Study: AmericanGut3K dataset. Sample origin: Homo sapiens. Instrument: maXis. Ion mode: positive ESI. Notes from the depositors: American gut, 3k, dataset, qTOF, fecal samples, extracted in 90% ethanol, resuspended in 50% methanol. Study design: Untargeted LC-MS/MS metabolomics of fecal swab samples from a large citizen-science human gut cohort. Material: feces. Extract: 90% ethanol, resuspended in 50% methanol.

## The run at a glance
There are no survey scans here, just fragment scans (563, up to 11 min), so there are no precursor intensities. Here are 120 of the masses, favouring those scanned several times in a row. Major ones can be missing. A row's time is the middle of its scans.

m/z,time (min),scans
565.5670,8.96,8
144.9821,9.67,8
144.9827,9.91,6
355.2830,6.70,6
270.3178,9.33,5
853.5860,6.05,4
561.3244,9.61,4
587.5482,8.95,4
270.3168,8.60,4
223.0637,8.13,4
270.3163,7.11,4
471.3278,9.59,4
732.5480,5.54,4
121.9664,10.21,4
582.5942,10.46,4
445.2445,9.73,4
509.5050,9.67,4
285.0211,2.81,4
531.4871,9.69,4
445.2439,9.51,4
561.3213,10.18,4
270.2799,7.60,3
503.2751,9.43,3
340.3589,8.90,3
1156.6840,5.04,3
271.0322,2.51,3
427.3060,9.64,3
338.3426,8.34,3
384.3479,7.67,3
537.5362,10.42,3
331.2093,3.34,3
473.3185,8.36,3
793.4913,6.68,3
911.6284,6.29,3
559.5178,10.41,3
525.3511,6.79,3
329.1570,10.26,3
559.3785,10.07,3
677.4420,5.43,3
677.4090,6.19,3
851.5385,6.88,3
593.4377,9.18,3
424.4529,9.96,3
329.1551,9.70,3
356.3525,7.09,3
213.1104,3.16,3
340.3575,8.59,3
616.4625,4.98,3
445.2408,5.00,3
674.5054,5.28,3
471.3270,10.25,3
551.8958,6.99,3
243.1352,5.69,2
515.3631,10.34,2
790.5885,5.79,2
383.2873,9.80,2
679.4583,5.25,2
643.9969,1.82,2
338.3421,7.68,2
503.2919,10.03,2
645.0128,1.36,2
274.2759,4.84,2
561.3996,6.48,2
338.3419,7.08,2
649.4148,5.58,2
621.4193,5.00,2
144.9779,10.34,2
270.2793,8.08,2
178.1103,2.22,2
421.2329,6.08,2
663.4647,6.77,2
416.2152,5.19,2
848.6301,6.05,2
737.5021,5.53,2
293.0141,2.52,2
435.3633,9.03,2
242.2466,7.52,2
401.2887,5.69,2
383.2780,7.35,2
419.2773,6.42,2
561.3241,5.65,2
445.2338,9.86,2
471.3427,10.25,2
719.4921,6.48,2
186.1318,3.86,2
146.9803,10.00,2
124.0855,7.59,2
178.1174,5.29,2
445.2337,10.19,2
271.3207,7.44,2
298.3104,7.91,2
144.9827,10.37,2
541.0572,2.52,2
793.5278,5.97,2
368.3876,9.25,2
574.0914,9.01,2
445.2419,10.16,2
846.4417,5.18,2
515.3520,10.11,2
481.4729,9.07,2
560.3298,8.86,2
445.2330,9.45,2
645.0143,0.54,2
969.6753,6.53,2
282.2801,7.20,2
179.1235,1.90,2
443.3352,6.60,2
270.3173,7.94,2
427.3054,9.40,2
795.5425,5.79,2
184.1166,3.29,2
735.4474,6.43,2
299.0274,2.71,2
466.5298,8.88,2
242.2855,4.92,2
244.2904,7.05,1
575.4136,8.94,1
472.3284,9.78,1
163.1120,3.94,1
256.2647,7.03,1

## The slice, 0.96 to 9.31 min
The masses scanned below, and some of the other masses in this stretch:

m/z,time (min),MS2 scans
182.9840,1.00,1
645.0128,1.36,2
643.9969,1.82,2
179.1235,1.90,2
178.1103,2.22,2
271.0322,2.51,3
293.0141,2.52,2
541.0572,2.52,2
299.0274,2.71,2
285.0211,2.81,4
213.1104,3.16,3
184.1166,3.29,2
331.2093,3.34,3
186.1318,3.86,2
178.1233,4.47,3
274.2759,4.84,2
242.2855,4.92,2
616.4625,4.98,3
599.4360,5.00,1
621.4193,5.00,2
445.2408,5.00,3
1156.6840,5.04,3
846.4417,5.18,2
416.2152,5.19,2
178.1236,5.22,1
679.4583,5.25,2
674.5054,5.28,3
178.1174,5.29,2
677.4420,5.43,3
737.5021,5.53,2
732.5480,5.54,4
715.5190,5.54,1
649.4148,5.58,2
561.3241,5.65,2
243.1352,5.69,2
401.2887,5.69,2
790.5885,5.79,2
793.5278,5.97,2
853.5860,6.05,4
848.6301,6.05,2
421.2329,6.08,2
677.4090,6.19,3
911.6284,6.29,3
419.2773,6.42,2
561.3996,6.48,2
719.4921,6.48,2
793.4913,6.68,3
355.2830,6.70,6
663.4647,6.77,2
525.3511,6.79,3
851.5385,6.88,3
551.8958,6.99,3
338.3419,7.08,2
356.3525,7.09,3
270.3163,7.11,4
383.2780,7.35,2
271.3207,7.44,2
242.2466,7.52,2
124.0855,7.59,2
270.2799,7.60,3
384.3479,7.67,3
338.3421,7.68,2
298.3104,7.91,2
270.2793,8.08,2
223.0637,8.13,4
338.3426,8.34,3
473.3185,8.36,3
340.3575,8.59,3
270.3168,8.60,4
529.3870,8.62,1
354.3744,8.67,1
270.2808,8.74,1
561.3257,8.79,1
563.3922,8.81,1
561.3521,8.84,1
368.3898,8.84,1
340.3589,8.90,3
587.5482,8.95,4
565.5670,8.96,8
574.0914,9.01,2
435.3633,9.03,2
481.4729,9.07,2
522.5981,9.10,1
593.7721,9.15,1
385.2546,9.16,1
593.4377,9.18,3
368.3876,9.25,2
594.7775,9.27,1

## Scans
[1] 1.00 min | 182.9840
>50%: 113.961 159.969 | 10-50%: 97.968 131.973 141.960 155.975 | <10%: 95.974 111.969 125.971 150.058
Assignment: Likely inorganic or metal-containing ion. Confidence 0.80.

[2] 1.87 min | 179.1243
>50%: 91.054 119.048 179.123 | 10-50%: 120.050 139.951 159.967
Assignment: Tentative composition C9H17NNaO+. The selected precursor is its M+1 isotope peak.

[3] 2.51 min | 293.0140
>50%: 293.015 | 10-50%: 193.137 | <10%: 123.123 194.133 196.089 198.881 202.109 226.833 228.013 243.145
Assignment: Composition C9H10N4NaO2S2+; not identified further. This ion alone may not settle the call.

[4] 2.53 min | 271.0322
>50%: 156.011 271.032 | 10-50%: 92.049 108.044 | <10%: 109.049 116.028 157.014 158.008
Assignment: Putatively sulfamethizole (C9H10N4O2S2, [M+H]+): Cc1nnc(NS(=O)(=O)c2ccc(N)cc2)s1.
Assigned peaks:
- 92.049 C6H6N+
- 108.044 C6H6NO+
- 116.028 C3H6N3S+
- 156.011 C6H6NO2S+
- 271.032 C9H11N4O2S2+ (precursor)

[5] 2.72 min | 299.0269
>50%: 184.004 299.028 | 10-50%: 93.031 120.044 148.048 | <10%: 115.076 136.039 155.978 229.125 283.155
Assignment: C10H11N4O3S2+; most likely C10H10N4O3S2 as [M+H]+. No structure assigned. Confidence 0.84.
Assigned peaks:
- 93.031 C4H3N3+•
- 120.044 C7H6NO+
- 136.039 C7H6NO2+
- 155.978 C2H6NO3S2+
- 184.004 C5H4N4O2S+•
- 299.028 C10H11N4O3S2+ (precursor)
Possible structures for C10H10N4O3S2 [M+H]+ (probability):
- Cc1nnc(NS(=O)(=O)c2ccc(NC=O)cc2)s1 (in silico): 18%
- 4-[(5-methyl-1,3,4-thiadiazol-2-yl)sulfamoyl]benzamide, Cc1nnc(NS(=O)(=O)c2ccc(C(N)=O)cc2)s1: 3%
- other: 79%

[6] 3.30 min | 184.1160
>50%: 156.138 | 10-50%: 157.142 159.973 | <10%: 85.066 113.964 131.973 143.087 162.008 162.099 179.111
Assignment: Likely inorganic or metal-containing ion. A better scan would help confirm this. Confidence 0.68.

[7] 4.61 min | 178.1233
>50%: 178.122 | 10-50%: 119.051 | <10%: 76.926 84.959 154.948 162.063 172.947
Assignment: Composition C11H16NO+; not identified further. A better scan would help confirm this.

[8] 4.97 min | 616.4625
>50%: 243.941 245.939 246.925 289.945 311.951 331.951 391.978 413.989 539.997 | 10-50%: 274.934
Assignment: Tentative composition C30H66NO11+. A better scan would help confirm this. Much of the strong signal is not assigned to this ion.

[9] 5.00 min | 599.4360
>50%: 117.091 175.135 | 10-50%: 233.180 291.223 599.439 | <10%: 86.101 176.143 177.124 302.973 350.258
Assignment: [M+H]+ of C30H62O11; probably PPG (10), CC(O)COC(C)COC(C)COC(C)COC(C)COC(C)COC(C)COC(C)COC(C)COC(C)CO or a near isomer. Confidence 0.75.
Assigned peaks:
- 117.091 C6H13O2+
- 599.439 C30H63O11+ (precursor)
Possible structures for C30H62O11 [M+H]+ (probability):
- PPG (10), CC(O)COC(C)COC(C)COC(C)COC(C)COC(C)COC(C)COC(C)COC(C)COC(C)CO: 43%
- CC(O)COC(C)COC(C)COC(C)COC(C)COCC(C)OCC(C)OCC(C)OCC(C)OCC(C)O: 22%
- other: 35%

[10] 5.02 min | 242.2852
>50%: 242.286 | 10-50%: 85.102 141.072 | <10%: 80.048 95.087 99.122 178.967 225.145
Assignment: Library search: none. No confident formula. By mass alone: 85.102 C6H13+.

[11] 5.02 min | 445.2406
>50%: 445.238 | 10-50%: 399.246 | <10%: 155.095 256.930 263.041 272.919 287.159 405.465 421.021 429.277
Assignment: Tentative composition C20H38NaO9+. A better scan would help confirm this.

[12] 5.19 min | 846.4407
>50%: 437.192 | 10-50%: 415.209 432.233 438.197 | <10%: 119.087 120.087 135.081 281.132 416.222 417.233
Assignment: Tentative composition C48H64NO12+. This ion alone may not settle the call. Confidence 0.77.
Assigned peaks:
- 135.081 C9H11O+
- 415.209 C24H31O6+
- 416.222 C27H30NO3+
- 432.233 C31H30NO+
- 437.192 C26H29O6+

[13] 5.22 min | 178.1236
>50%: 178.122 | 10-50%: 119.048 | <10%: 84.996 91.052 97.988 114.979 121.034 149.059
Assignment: Composition C11H16NO+; not identified further. A better scan would help confirm this.

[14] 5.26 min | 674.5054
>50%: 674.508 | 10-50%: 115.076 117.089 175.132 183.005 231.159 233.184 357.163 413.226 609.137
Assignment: Composition C33H72NO12+; not identified further. A better scan would help confirm this.

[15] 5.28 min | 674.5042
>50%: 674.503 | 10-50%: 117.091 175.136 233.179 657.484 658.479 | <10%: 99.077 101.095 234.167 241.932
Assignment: Composition C33H72NO12+; not identified further. A better scan would help confirm this.

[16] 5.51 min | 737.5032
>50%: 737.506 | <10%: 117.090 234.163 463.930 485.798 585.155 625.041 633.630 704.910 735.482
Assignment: Composition C36H74NaO13+; not identified further. This ion alone may not settle the call.

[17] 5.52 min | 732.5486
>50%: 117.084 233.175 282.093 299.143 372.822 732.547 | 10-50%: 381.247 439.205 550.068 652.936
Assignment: Tentative composition C36H78NO13+. A better scan would help confirm this. Much of the strong signal is not assigned to this ion.

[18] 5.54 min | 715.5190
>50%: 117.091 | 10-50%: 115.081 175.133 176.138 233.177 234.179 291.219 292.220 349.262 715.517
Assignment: [M+H]+ of C36H74O13, probably PPG (12), CC(O)COC(C)COC(C)COC(C)COC(C)COC(C)COC(C)COC(C)COC(C)COC(C)COC(C)COC(C)CO. A better scan would help confirm this. Confidence 0.78.
Assigned peaks:
- 117.091 C6H13O2+
- 175.133 C9H19O3+
- 715.517 C36H75O13+ (precursor)
Possible structures for C36H74O13 [M+H]+ (probability):
- PPG (12), CC(O)COC(C)COC(C)COC(C)COC(C)COC(C)COC(C)COC(C)COC(C)COC(C)COC(C)COC(C)CO: 78%
- other: 22%

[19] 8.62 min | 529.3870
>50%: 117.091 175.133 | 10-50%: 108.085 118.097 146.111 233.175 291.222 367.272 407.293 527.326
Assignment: Tentative composition C33H53O5+. A better scan would help confirm this. Confidence 0.81.
Assigned peaks:
- 117.091 C6H13O2+
- 175.133 C9H19O3+
- 233.175 C12H25O4+

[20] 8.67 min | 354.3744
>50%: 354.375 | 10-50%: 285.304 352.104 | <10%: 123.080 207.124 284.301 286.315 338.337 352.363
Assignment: Tentative composition C23H48NO+. A better scan would help confirm this.

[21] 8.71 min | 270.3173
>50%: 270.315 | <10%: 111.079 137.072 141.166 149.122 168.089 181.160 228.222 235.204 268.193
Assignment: Tentative composition C18H40N+. A better scan would help confirm this.

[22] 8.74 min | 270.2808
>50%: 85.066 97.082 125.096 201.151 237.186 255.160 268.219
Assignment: Tentative composition C17H36NO+. A better scan would help confirm this.

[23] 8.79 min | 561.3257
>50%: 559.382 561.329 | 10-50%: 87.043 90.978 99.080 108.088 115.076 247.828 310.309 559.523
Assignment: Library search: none. No confident formula. By mass alone: 87.043 C4H7O2+.

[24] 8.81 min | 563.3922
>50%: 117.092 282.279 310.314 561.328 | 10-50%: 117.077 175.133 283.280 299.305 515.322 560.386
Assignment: Tentative composition C33H55O7+. A better scan would help confirm this. Much of the strong signal is not assigned to this ion.

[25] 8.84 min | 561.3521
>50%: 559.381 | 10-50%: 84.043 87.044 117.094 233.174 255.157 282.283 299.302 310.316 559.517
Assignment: Tentative composition C34H50NaO5+. This ion alone may not settle the call. Much of the strong signal is not assigned to this ion.

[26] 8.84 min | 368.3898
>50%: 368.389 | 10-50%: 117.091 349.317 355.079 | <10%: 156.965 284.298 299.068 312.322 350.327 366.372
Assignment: Composition C24H50NO+; not identified further. A better scan would help confirm this.

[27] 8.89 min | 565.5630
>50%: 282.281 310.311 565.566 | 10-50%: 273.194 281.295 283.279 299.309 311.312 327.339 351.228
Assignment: Composition C36H73N2O2+; not identified further. A better scan would help confirm this.

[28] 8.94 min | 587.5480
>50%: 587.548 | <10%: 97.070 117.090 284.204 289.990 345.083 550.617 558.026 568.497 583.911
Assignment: Tentative composition C36H72N2NaO2+. This ion alone may not settle the call.

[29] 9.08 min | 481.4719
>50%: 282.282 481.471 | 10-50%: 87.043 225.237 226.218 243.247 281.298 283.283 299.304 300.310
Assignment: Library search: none. No confident formula. By mass alone: 87.043 C4H7O2+.

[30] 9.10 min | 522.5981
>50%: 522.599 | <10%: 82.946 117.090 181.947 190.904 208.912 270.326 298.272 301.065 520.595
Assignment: Tentative composition C36H76N+. A better scan would help confirm this.

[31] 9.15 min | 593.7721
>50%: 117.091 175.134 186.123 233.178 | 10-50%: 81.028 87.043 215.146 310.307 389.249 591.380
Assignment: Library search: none. No confident formula. By mass alone: 117.091 C6H13O2+, 87.043 C4H7O2+.

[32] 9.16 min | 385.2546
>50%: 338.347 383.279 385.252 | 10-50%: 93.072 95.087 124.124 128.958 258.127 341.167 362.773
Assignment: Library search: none. No confident formula.

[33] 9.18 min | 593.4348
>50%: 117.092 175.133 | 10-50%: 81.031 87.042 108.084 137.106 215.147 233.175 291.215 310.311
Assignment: Tentatively the lipid HexCer 24:1;O3 (C30H57NO9, [M+NH4]+). A better scan would help confirm this. Confidence 0.50.
Assigned peaks:
- 117.092 C6H13O2+
- 137.106 C8H13N2+
- 175.133 C9H19O3+
- 233.175 C12H25O4+
- 291.215 C15H31O5+
- 310.311 C20H40NO+

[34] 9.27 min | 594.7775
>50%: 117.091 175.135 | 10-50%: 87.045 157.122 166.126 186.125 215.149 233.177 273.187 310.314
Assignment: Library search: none. No confident formula. By mass alone: 157.122 C9H17O2+, 87.045 C4H7O2+.

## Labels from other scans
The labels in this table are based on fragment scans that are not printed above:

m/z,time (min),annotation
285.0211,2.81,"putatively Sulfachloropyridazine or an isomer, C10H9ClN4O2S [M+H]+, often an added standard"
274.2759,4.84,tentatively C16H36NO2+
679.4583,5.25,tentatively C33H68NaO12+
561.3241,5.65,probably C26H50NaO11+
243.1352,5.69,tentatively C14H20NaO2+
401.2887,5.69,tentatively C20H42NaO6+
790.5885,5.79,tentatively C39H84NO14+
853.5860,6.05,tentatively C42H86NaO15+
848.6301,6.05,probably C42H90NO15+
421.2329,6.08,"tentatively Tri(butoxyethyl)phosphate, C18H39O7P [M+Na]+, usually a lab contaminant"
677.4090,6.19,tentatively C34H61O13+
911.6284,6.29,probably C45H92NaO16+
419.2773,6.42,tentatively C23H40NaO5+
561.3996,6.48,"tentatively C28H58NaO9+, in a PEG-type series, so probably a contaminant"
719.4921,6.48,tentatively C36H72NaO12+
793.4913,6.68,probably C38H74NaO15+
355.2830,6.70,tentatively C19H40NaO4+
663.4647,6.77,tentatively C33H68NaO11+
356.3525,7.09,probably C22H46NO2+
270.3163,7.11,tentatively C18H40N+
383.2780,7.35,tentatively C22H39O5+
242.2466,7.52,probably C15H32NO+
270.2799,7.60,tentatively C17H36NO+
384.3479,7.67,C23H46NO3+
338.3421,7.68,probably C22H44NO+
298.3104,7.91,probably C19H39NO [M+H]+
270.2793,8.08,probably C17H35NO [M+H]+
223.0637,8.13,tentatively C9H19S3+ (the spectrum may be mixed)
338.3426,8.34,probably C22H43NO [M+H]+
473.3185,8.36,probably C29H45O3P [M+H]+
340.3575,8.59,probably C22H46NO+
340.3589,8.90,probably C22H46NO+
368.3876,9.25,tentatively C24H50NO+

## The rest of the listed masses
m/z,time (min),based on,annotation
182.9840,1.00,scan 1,probably an inorganic or metal-containing ion
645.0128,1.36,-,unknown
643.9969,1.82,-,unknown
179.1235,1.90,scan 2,perhaps an isotope peak of C9H17NNaO+
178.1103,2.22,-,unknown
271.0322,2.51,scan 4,"putatively sulfamethizole, C9H10N4O2S2 [M+H]+, often an added standard"
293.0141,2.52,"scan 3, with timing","probably [M+Na]+ of the molecule that gives 271.0322 (putatively sulfamethizole), often an added standard"
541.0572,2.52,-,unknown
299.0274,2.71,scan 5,probably C10H10N4O3S2 [M+H]+
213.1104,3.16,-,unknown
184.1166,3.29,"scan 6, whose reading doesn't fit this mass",unknown
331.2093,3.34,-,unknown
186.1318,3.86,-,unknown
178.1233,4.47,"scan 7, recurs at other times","probably C11H16NO+ (perhaps background, or a peak's tail)"
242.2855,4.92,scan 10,unknown
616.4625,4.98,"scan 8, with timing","probably [M+NH4]+ of the molecule that gives 599.4360 (likely PPG (10) or an isomer), usually a lab contaminant"
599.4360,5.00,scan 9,"likely PPG (10) or an isomer, C30H62O11 [M+H]+, usually a lab contaminant"
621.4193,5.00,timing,"probably [M+Na]+ of the molecule that gives 599.4360 (likely PPG (10) or an isomer), usually a lab contaminant"
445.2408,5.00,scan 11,tentatively C20H38NaO9+
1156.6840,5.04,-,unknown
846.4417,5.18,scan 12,tentatively C48H64NO12+
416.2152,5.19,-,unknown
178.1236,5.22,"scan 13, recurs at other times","probably C11H16NO+ (perhaps background, or a peak's tail)"
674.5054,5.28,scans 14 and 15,probably C33H72NO12+
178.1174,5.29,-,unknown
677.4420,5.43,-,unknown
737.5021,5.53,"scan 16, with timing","probably [M+Na]+ of the molecule that gives 715.5190 (likely PPG (12)), usually a lab contaminant"
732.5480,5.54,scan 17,tentatively C36H78NO13+ (the spectrum may be mixed)
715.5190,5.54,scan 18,"likely PPG (12), C36H74O13 [M+H]+, usually a lab contaminant"
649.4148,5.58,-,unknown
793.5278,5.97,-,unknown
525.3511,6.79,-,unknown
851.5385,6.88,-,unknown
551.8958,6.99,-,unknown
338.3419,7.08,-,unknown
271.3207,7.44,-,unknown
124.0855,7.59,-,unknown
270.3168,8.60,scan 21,tentatively C18H40N+
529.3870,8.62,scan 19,tentatively C33H53O5+
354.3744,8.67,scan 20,tentatively C23H48NO+
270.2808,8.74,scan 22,tentatively C17H36NO+
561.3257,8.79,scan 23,unknown
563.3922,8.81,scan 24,tentatively C33H55O7+ (the spectrum may be mixed)
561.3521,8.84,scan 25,tentatively C34H50NaO5+ (the spectrum may be mixed)
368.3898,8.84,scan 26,probably C24H50NO+
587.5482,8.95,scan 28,tentatively C36H72N2NaO2+
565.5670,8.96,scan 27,probably C36H73N2O2+
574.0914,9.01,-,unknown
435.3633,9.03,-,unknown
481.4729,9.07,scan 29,unknown
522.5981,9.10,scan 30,tentatively C36H76N+
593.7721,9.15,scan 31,unknown
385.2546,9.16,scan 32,unknown
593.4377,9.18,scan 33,"tentatively HexCer 24:1;O3, C30H57NO9 [M+NH4]+"
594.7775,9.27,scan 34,unknown

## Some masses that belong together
- At 2.51 min, 2 masses probably come from one molecule, putatively sulfamethizole (C9H10N4O2S2), often an added standard: 271.0322 [M+H]+ and 293.0141 [M+Na]+.
- At 5.00 min, 3 masses probably come from one molecule, likely PPG (10) or an isomer (C30H62O11), usually a lab contaminant: 599.4360 [M+H]+, 621.4193 [M+Na]+ and 616.4625 [M+NH4]+.
- At 5.54 min, 2 masses probably come from one molecule, likely PPG (12) (C36H74O13), usually a lab contaminant: 715.5190 [M+H]+ and 737.5021 [M+Na]+.